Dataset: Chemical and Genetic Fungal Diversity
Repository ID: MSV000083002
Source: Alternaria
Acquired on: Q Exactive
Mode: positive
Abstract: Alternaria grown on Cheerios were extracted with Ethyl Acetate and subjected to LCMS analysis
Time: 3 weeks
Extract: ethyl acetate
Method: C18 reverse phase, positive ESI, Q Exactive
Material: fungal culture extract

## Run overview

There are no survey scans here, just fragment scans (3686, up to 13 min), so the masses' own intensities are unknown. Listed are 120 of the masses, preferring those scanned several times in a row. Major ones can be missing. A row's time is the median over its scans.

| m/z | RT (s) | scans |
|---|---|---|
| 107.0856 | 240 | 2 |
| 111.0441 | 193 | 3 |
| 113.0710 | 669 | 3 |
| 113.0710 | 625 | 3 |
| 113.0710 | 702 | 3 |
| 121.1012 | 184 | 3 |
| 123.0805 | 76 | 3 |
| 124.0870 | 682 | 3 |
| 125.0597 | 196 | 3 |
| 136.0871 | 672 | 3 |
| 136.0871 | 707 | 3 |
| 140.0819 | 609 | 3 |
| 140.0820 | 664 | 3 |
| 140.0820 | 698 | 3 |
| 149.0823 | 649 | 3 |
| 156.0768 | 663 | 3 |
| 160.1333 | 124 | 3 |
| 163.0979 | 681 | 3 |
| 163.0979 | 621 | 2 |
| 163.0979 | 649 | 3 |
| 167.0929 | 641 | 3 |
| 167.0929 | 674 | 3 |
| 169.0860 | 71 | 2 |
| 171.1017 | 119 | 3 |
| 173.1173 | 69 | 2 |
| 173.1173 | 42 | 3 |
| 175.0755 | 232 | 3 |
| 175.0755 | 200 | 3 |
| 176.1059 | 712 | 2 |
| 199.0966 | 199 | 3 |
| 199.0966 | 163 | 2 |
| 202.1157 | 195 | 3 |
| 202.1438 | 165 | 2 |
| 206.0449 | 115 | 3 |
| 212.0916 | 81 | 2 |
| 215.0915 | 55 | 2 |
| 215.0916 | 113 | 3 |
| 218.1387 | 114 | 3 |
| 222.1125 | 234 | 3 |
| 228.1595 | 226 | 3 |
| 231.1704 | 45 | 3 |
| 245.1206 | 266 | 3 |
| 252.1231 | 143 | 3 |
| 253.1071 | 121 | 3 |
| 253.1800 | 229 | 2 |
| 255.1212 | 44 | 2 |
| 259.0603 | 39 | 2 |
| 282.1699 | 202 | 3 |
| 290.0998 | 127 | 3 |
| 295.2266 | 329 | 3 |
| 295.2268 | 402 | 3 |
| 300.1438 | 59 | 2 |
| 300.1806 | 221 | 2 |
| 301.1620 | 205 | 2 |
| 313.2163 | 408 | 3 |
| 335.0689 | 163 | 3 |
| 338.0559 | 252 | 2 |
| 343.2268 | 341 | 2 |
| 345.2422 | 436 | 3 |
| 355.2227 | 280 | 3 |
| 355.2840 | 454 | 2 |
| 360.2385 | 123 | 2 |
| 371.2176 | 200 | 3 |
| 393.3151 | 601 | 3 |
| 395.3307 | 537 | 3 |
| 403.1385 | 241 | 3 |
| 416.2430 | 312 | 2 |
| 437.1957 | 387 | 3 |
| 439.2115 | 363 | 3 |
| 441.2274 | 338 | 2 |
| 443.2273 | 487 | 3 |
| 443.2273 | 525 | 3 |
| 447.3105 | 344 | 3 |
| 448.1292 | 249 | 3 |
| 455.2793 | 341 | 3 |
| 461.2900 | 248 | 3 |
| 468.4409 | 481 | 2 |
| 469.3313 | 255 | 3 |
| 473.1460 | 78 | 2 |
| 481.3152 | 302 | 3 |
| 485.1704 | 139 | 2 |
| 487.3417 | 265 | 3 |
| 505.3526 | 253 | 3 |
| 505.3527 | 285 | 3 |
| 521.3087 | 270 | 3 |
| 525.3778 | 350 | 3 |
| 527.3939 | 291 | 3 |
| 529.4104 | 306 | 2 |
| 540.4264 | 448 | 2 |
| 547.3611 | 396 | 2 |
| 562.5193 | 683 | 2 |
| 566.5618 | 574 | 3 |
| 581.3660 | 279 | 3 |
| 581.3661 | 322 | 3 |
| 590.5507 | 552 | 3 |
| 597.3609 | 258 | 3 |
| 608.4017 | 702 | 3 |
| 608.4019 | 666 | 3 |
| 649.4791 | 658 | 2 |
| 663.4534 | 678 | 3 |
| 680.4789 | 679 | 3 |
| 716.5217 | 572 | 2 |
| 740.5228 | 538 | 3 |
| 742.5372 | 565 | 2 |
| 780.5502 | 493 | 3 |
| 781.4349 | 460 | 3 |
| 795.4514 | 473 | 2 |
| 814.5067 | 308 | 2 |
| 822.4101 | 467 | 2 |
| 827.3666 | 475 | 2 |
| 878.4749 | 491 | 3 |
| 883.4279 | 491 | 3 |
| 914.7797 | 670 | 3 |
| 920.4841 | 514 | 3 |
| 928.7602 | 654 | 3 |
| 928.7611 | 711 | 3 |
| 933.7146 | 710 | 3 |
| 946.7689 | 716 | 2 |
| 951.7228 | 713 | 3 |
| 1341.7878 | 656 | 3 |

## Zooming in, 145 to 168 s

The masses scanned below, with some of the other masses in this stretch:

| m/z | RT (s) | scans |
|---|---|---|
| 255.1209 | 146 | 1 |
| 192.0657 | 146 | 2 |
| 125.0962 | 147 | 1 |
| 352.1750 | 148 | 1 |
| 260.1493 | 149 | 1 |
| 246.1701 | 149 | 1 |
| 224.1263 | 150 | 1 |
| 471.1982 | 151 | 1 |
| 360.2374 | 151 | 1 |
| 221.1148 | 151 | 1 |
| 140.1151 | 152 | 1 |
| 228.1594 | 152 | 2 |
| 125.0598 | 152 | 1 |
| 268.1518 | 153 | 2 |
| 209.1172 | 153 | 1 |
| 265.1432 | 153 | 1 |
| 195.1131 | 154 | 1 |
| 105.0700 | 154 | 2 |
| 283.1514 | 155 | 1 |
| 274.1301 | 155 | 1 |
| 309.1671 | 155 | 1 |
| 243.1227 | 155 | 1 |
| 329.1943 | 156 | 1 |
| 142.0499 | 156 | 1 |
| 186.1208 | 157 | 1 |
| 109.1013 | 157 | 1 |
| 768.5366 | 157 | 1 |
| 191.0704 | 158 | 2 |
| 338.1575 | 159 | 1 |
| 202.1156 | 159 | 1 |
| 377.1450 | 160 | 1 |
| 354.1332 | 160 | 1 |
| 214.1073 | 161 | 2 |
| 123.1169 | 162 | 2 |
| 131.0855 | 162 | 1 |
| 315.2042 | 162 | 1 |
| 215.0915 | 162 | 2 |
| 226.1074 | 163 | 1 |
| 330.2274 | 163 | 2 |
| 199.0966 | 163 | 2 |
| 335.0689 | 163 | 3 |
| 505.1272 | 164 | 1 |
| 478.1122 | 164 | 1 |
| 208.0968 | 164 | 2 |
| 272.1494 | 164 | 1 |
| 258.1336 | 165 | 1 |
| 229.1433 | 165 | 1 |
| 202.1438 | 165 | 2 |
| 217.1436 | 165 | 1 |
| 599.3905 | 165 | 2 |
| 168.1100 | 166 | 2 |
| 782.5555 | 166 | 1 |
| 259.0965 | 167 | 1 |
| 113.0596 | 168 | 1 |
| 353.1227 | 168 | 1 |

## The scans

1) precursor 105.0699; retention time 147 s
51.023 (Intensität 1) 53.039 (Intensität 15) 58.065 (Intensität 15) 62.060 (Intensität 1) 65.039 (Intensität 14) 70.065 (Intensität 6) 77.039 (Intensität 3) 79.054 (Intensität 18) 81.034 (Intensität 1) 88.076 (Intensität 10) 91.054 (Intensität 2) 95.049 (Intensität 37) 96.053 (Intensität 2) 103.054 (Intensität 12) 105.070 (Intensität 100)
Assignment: Low-mass fragments fit 103.054 C8H7+, 91.054 C7H7+, 79.054 C6H7+, 77.039 C6H5+, 65.039 C5H5+, 53.039 C4H5+. Formula: undetermined. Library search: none.

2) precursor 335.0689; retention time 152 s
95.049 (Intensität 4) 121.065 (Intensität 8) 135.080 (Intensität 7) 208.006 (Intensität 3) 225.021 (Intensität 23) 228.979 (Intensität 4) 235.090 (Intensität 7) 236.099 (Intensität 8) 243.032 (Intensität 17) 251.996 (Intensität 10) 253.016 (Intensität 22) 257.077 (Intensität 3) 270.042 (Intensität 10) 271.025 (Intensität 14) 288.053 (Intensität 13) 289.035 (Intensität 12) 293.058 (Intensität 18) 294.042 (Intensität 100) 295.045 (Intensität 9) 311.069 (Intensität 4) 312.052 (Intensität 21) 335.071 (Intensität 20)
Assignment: Precursor loses C2H2O to 293.058. Low-mass fragments fit 135.080 C9H11O+, 121.065 C8H9O+. Formula: undetermined. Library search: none.

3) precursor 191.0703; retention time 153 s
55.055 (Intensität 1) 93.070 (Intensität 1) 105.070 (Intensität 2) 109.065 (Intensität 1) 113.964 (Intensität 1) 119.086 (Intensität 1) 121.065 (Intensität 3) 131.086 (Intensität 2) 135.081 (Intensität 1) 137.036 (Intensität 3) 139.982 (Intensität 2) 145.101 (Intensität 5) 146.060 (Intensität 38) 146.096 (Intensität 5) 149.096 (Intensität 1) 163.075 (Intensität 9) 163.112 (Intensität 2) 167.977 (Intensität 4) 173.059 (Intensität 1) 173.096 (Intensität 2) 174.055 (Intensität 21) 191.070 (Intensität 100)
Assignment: The ion is C11H11O3+. May be an in-source fragment.

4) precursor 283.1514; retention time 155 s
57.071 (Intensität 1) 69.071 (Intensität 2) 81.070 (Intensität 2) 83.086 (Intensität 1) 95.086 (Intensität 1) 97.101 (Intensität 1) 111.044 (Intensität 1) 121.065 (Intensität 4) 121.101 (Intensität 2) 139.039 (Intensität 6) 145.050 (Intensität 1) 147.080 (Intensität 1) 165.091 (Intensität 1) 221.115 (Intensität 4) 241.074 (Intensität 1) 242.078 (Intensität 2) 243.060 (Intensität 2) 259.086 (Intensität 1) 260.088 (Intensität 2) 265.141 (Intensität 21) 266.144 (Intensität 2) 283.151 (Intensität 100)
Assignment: C13H24NaO5+; most likely C13H24O5 as [M+Na]+. No structure assigned.
Peaks: m/z 57.071 C4H9+ | m/z 69.071 C5H9+ | m/z 81.070 C6H9+ | m/z 83.086 C6H11+ | m/z 95.086 C7H11+ | m/z 97.101 C7H13+ | m/z 111.044 C6H7O2+ | m/z 121.065 C8H9O+ | m/z 139.039 C7H7O3+ | m/z 145.050 C6H9O4+ | m/z 147.080 C10H11O+ | m/z 165.091 C10H13O2+ | m/z 221.115 C11H18NaO3+ (C2H6O2 lost) | m/z 265.141 C13H22NaO4+ (H2O lost) | m/z 283.151 C13H24NaO5+ precursor

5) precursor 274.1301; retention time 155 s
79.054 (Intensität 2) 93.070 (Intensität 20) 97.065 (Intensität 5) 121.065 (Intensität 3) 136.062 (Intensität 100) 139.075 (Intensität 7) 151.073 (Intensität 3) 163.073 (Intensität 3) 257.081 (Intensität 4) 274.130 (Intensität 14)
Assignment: Tentative composition C13H16N5O2+.
Peaks: m/z 93.070 C7H9+ | m/z 97.065 C6H9O+ | m/z 136.062 C5H6N5+ | m/z 139.075 C8H11O2+ | m/z 274.130 C13H16N5O2+ precursor
Chance of each structure for C13H17N5O3 [M+H-H2O]+: CCC(O)C1=CC(n2cnc3c(N)ncnc32)C(O)C1O, p=0.16 | none of these, p=0.84

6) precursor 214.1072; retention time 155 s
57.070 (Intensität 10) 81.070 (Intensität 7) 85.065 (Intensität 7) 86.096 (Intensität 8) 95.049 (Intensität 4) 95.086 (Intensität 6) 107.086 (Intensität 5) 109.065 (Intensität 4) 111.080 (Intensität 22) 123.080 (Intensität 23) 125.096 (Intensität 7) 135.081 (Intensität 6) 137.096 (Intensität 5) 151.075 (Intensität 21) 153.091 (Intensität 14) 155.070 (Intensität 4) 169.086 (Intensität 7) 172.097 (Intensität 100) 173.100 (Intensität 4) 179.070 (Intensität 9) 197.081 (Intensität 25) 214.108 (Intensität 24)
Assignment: The ion is C10H16NO4+.
Peaks: m/z 57.070 C4H9+ | m/z 81.070 C6H9+ | m/z 85.065 C5H9O+ | m/z 86.096 C5H12N+ | m/z 95.049 C6H7O+ | m/z 95.086 C7H11+ | m/z 107.086 C8H11+ | m/z 109.065 C7H9O+ | m/z 111.080 C7H11O+ | m/z 123.080 C8H11O+ (C2H5NO3 lost) | m/z 125.096 C8H13O+ (C2H3NO3 lost) | m/z 135.081 C9H11O+ (CH5NO3 lost) | m/z 137.096 C9H13O+ (CH3NO3 lost) | m/z 151.075 C9H11O2+ (CH5NO2 lost) | m/z 153.091 C9H13O2+ (CH3NO2 lost) | m/z 169.086 C9H13O3+ (CH3NO lost) | m/z 172.097 C8H14NO3+ (C2H2O lost) | m/z 179.070 C10H11O3+ (H2O + NH3 lost) | m/z 197.081 C10H13O4+ (NH3 lost) | m/z 214.108 C10H16NO4+ precursor

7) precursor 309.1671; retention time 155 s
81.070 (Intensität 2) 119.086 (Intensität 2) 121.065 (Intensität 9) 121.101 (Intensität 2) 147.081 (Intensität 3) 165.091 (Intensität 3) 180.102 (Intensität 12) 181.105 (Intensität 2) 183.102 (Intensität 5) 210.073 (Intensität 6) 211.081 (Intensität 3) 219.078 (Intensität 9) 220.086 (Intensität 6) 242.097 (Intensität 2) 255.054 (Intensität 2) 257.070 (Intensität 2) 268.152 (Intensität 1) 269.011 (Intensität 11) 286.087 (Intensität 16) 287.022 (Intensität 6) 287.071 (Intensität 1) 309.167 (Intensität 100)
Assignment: Low-mass fragments fit 119.086 C9H11+, 81.070 C6H9+. Formula: undetermined. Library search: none.

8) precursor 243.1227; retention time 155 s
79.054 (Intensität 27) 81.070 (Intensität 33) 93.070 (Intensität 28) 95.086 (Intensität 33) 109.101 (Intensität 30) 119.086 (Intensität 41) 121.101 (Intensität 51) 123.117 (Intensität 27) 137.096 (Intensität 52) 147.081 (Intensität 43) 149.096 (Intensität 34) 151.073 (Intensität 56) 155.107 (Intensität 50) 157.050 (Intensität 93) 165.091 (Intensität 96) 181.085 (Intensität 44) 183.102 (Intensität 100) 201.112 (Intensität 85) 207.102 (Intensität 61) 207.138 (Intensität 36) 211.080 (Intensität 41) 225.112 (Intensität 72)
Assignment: C12H19O5+; most likely C12H18O5 as [M+H]+. No structure assigned.
Peaks: m/z 79.054 C6H7+ | m/z 81.070 C6H9+ | m/z 93.070 C7H9+ | m/z 95.086 C7H11+ | m/z 109.101 C8H13+ | m/z 119.086 C9H11+ | m/z 123.117 C9H15+ | m/z 137.096 C9H13O+ | m/z 147.081 C10H11O+ | m/z 149.096 C10H13O+ (C2H6O4 lost) | m/z 155.107 C9H15O2+ (C3H4O3 lost) | m/z 157.050 C7H9O4+ (C5H10O lost) | m/z 165.091 C10H13O2+ (C2H6O3 lost) | m/z 183.102 C10H15O3+ (C2H4O2 lost) | m/z 201.112 C10H17O4+ (C2H2O lost) | m/z 207.102 C12H15O3+ (2 H2O lost) | m/z 225.112 C12H17O4+ (H2O lost)

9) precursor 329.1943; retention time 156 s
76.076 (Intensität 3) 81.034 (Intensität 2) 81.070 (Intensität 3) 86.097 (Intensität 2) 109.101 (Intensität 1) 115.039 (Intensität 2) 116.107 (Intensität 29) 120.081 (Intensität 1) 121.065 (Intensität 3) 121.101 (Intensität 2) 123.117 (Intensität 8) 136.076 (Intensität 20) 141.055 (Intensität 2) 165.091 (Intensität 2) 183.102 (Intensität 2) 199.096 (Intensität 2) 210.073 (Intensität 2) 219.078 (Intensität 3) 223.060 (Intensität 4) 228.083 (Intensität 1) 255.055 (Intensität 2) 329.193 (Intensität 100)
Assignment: Low-mass fragments fit 141.055 C7H9O3+, 136.076 C8H10NO+, 123.117 C9H15+, 121.065 C8H9O+, 120.081 C8H10N+, 116.107 C6H14NO+, 115.039 C5H7O3+, 109.101 C8H13+, 86.097 C5H12N+, 81.070 C6H9+, 81.034 C5H5O+, 76.076 C3H10NO+. Often a marker: 136.076 (tyrosine immonium); isomers are possible. Formula: undetermined. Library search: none.

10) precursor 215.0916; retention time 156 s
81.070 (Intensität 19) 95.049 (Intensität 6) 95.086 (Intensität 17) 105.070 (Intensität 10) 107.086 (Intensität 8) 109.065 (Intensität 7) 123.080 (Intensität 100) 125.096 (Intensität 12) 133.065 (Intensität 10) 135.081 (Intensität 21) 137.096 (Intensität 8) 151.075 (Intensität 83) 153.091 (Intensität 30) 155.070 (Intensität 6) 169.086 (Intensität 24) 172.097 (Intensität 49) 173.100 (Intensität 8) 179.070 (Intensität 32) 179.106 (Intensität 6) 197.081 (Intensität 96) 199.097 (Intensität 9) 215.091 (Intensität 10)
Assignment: C10H15O5+; most likely C10H14O5 as [M+H]+. No structure assigned.
Peaks: m/z 81.070 C6H9+ | m/z 95.049 C6H7O+ | m/z 95.086 C7H11+ | m/z 105.070 C8H9+ | m/z 107.086 C8H11+ | m/z 109.065 C7H9O+ | m/z 123.080 C8H11O+ (C2H4O4 lost) | m/z 125.096 C8H13O+ (C2H2O4 lost) | m/z 133.065 C9H9O+ | m/z 135.081 C9H11O+ (CH4O4 lost) | m/z 137.096 C9H13O+ (CH2O4 lost) | m/z 151.075 C9H11O2+ (CH2O2 + H2O lost) | m/z 153.091 C9H13O2+ (CH2O3 lost) | m/z 155.070 C8H11O3+ (C2H4O2 lost) | m/z 169.086 C9H13O3+ (CH2O2 lost) | m/z 179.070 C10H11O3+ (2 H2O lost) | m/z 197.081 C10H13O4+ (H2O lost) | m/z 215.091 C10H15O5+ precursor

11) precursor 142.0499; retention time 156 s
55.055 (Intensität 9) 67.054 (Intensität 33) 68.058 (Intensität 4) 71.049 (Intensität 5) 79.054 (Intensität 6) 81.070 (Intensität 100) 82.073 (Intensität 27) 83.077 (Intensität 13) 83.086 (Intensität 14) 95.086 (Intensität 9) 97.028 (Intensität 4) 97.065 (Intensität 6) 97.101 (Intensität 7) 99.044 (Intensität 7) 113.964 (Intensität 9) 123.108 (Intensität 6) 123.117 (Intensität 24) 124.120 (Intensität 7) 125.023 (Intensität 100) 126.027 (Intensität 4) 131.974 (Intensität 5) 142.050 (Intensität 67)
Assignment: Tentative composition C6H8NO3+.

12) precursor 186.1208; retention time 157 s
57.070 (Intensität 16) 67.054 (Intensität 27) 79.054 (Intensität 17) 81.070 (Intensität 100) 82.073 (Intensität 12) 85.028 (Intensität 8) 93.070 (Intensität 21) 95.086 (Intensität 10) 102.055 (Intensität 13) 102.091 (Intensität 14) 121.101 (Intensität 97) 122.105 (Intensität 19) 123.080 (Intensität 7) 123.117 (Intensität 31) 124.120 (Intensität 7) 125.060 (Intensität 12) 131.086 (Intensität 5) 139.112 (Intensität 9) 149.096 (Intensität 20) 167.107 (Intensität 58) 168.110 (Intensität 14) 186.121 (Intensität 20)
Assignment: C10H17O3+; most likely C10H16O3 as [M+H]+. No structure assigned. What was isolated is the M+1 isotope of that ion.

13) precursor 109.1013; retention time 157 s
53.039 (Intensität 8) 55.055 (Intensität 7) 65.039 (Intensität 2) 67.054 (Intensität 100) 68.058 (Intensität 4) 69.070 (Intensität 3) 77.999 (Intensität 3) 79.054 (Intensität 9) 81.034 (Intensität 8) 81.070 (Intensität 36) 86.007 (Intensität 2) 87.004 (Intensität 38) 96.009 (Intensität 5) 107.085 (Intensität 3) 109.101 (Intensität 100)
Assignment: The ion is C8H13+.
Peaks: m/z 53.039 C4H5+ (C4H8 lost) | m/z 55.055 C4H7+ (C4H6 lost) | m/z 67.054 C5H7+ (C3H6 lost) | m/z 79.054 C6H7+ (C2H6 lost) | m/z 81.070 C6H9+ (C2H4 lost) | m/z 109.101 C8H13+ precursor

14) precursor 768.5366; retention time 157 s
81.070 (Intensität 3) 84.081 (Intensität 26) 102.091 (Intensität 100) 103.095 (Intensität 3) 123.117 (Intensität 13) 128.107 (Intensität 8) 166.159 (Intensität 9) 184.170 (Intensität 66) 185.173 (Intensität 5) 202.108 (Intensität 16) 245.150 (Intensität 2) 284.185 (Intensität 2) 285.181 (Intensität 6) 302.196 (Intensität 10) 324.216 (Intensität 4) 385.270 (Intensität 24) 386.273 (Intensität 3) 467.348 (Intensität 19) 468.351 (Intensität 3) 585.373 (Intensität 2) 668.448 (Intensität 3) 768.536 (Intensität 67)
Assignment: Low-mass fragments fit 166.159 C11H20N+, 128.107 C7H14NO+, 123.117 C9H15+, 102.091 C5H12NO+, 84.081 C5H10N+. Often a marker: 84.081 (lysine or pipecolate immonium); isomers are possible. Formula: undetermined. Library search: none.

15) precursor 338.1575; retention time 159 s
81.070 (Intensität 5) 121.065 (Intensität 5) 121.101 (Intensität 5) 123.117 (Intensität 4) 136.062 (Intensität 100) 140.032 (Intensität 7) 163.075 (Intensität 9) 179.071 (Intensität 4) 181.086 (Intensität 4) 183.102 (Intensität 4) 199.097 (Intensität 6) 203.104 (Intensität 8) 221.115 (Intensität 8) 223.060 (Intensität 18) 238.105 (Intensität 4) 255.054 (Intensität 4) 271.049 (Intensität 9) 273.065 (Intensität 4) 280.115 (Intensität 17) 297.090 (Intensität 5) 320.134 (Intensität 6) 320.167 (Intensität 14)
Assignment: Low-mass fragments fit 136.062 C5H6N5+. Often a marker: 136.062 (protonated adenine); isomers are possible. Formula: undetermined. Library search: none.

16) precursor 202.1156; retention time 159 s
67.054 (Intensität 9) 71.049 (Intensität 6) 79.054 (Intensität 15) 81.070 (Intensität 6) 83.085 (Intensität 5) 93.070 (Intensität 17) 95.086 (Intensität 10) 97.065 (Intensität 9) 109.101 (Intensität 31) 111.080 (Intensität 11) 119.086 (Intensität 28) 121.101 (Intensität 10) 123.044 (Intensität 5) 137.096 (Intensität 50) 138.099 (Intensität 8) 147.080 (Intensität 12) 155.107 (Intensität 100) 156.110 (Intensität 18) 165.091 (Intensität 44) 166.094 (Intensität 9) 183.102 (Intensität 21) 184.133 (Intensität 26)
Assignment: The ion is C10H17O4+. What was isolated is the M+1 isotope of that ion.

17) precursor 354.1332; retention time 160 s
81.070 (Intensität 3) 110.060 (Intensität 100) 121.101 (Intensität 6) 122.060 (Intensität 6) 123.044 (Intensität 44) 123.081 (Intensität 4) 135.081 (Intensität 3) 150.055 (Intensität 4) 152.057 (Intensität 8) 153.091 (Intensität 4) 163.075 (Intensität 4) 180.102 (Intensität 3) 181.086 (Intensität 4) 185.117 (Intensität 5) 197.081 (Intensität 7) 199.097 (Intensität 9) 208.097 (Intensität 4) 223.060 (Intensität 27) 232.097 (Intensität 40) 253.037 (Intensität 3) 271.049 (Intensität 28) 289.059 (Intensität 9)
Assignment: Tentative composition C20H20NO5+.
Peaks: m/z 110.060 C6H8NO+ | m/z 122.060 C7H8NO+ | m/z 123.044 C7H7O2+ | m/z 123.081 C8H11O+ | m/z 150.055 C8H8NO2+ | m/z 181.086 C10H13O3+ | m/z 197.081 C10H13O4+ | m/z 199.097 C10H15O4+ | m/z 208.097 C11H14NO3+ | m/z 223.060 C11H11O5+ | m/z 232.097 C13H14NO3+

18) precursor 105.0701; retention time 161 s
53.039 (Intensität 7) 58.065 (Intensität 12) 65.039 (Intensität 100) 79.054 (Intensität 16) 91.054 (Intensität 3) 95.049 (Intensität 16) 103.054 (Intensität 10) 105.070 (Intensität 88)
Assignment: The ion is C8H9+. This scan alone may not settle the call.
Peaks: m/z 53.039 C4H5+ (C4H4 lost) | m/z 65.039 C5H5+ (C3H4 lost) | m/z 79.054 C6H7+ (C2H2 lost) | m/z 105.070 C8H9+ precursor
Chance of each structure for C8H10O [M+H-H2O]+: 2-Phenylethanol, OCCc1ccccc1, p=0.29 | 1-Phenylethanol, CC(O)c1ccccc1, p=0.07 | 4-Ethylphenol, CCc1ccc(O)cc1, p=0.06 | none of these, p=0.58

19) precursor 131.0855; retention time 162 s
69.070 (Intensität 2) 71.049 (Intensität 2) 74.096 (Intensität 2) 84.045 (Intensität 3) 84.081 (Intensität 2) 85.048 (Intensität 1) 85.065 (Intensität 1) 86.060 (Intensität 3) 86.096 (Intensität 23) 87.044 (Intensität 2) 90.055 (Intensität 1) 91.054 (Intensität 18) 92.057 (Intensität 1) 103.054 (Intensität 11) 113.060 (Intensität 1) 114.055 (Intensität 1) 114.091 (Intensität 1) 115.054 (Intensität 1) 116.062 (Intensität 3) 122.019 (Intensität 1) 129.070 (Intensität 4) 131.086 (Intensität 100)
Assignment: Precursor loses C2H4 to 103.054. Low-mass fragments fit 129.070 C10H9+, 103.054 C8H7+, 91.054 C7H7+. Often a marker: 91.054 (benzyl or tropylium); isomers are possible. Formula: undetermined. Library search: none.

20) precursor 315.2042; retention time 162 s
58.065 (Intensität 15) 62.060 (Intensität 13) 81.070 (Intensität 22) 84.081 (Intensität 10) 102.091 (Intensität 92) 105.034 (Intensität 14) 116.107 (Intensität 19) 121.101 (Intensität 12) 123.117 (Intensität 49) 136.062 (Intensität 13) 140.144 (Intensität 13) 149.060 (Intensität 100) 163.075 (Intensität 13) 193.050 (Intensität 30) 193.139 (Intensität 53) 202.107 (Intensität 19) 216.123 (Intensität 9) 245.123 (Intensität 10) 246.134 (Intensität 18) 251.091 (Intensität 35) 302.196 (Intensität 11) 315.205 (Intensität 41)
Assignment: Low-mass fragments fit 140.144 C9H18N+, 136.062 C5H6N5+, 123.117 C9H15+, 116.107 C6H14NO+, 102.091 C5H12NO+, 84.081 C5H10N+, 81.070 C6H9+, 62.060 C2H8NO+, 58.065 C3H8N+. Formula: undetermined. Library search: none.

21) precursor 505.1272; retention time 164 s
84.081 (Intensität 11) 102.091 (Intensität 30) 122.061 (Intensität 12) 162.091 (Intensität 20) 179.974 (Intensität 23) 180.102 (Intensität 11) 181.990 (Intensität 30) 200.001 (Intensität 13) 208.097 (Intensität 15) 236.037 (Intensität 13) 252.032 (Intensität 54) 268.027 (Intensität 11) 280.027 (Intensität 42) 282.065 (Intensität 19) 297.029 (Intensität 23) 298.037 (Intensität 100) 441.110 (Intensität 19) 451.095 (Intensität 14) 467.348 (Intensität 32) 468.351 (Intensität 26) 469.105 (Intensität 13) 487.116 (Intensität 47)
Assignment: Probably not a sample metabolite as such: iron adduct ion, FeC16H35NO11S+.

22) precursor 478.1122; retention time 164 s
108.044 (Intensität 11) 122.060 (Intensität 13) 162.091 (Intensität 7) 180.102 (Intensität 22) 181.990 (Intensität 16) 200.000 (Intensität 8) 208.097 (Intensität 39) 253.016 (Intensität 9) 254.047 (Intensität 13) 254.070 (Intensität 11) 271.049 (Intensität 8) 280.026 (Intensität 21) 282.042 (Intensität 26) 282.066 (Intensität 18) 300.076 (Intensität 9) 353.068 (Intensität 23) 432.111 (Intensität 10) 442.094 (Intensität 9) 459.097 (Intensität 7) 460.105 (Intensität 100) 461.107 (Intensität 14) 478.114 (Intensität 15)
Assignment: Low-mass fragments fit 122.060 C7H8NO+, 108.044 C6H6NO+. Formula: undetermined. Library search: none.

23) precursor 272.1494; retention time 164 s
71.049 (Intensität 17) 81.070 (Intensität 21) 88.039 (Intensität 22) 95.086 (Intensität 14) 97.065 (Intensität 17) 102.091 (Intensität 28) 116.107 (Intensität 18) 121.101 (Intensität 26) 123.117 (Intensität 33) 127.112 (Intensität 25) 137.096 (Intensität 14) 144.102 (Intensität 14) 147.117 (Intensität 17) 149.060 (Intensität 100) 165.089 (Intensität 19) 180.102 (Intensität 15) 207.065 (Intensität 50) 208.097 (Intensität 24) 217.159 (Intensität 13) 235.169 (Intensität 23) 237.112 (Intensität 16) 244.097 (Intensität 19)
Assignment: Tentative composition C13H22NO5+.
Peaks: m/z 71.049 C4H7O+ | m/z 81.070 C6H9+ | m/z 88.039 C3H6NO2+ | m/z 95.086 C7H11+ | m/z 97.065 C6H9O+ | m/z 102.091 C5H12NO+ | m/z 116.107 C6H14NO+ | m/z 123.117 C9H15+ | m/z 127.112 C8H15O+ | m/z 137.096 C9H13O+ | m/z 144.102 C7H14NO2+ | m/z 147.117 C11H15+ | m/z 149.060 C9H9O2+ | m/z 180.102 C10H14NO2+ (C3H8O3 lost) | m/z 208.097 C11H14NO3+ | m/z 237.112 C13H17O4+ (H2O + NH3 lost)

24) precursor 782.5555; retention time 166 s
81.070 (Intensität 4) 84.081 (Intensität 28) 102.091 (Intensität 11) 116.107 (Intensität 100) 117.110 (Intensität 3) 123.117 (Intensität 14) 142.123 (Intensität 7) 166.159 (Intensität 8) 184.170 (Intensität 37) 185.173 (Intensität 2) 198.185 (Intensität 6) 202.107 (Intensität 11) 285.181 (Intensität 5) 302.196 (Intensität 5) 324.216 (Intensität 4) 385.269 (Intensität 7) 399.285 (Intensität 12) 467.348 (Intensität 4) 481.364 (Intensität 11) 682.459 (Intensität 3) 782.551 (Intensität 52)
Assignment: Low-mass fragments fit 166.159 C11H20N+, 142.123 C8H16NO+, 123.117 C9H15+, 116.107 C6H14NO+, 102.091 C5H12NO+, 84.081 C5H10N+. Often a marker: 84.081 (lysine or pipecolate immonium); isomers are possible. Formula: undetermined. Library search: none.

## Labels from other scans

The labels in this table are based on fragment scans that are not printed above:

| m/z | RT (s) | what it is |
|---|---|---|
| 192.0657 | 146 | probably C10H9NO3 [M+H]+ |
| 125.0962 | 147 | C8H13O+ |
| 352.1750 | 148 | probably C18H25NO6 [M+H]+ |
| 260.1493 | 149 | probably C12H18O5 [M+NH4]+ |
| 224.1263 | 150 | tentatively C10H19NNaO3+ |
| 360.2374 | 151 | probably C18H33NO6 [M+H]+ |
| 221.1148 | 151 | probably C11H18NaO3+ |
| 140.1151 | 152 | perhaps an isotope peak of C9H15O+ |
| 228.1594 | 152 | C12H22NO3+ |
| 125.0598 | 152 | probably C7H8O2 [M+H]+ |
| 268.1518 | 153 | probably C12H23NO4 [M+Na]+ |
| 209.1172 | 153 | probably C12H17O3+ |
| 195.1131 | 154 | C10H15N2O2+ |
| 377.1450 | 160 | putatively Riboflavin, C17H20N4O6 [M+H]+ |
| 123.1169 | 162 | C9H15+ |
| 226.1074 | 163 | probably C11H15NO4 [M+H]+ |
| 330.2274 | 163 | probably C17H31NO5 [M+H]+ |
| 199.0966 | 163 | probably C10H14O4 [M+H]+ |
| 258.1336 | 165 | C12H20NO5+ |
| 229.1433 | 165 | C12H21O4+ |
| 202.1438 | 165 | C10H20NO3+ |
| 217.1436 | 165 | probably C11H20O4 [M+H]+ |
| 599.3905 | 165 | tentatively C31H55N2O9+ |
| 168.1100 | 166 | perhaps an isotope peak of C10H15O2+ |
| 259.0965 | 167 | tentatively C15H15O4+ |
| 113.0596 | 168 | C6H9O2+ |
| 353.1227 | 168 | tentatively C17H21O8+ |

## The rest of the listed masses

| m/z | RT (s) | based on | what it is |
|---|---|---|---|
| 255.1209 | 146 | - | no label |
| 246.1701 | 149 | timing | probably [M+H]+ of the molecule that gives 268.1518 (C12H23NO4) |
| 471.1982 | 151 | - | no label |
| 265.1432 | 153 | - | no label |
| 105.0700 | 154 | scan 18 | probably C8H9+ |
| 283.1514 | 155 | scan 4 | probably C13H24O5 [M+Na]+ |
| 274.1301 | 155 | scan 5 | tentatively C13H16N5O2+ |
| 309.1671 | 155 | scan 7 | no label |
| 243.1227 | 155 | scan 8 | probably C12H18O5 [M+H]+ |
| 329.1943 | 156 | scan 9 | no label |
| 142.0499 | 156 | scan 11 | tentatively C6H8NO3+ |
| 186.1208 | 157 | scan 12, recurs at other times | perhaps an isotope peak of C10H17O3+ (perhaps background, or a peak's tail) |
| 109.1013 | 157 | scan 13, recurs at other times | C8H13+ (perhaps background, or a peak's tail) |
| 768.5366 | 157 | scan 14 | no label |
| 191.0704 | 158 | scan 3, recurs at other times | probably C11H11O3+ (perhaps background, or a peak's tail) |
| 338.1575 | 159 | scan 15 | no label |
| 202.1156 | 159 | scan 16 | perhaps an isotope peak of C10H17O4+ |
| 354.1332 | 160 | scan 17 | tentatively C20H20NO5+ |
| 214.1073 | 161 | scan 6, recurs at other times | C10H16NO4+ (perhaps background, or a peak's tail) |
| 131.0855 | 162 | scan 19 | no label |
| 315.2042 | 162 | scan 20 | no label |
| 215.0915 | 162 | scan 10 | probably C10H14O5 [M+H]+ |
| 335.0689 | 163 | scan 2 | no label |
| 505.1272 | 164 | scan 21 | probably an iron adduct ion |
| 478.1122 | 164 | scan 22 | no label |
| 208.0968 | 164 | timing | probably [M+H-H2O]+ of the molecule that gives 226.1074 (C11H15NO4) |
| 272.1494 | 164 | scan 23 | tentatively C13H22NO5+ |
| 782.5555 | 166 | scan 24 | no label |

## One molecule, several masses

- At 153 s, 2 masses probably come from one molecule, C12H23NO4: 268.1518 [M+Na]+ and 246.1701 [M+H]+.
- At 163 s, 2 masses probably come from one molecule, C11H15NO4: 226.1074 [M+H]+ and 208.0968 [M+H-H2O]+.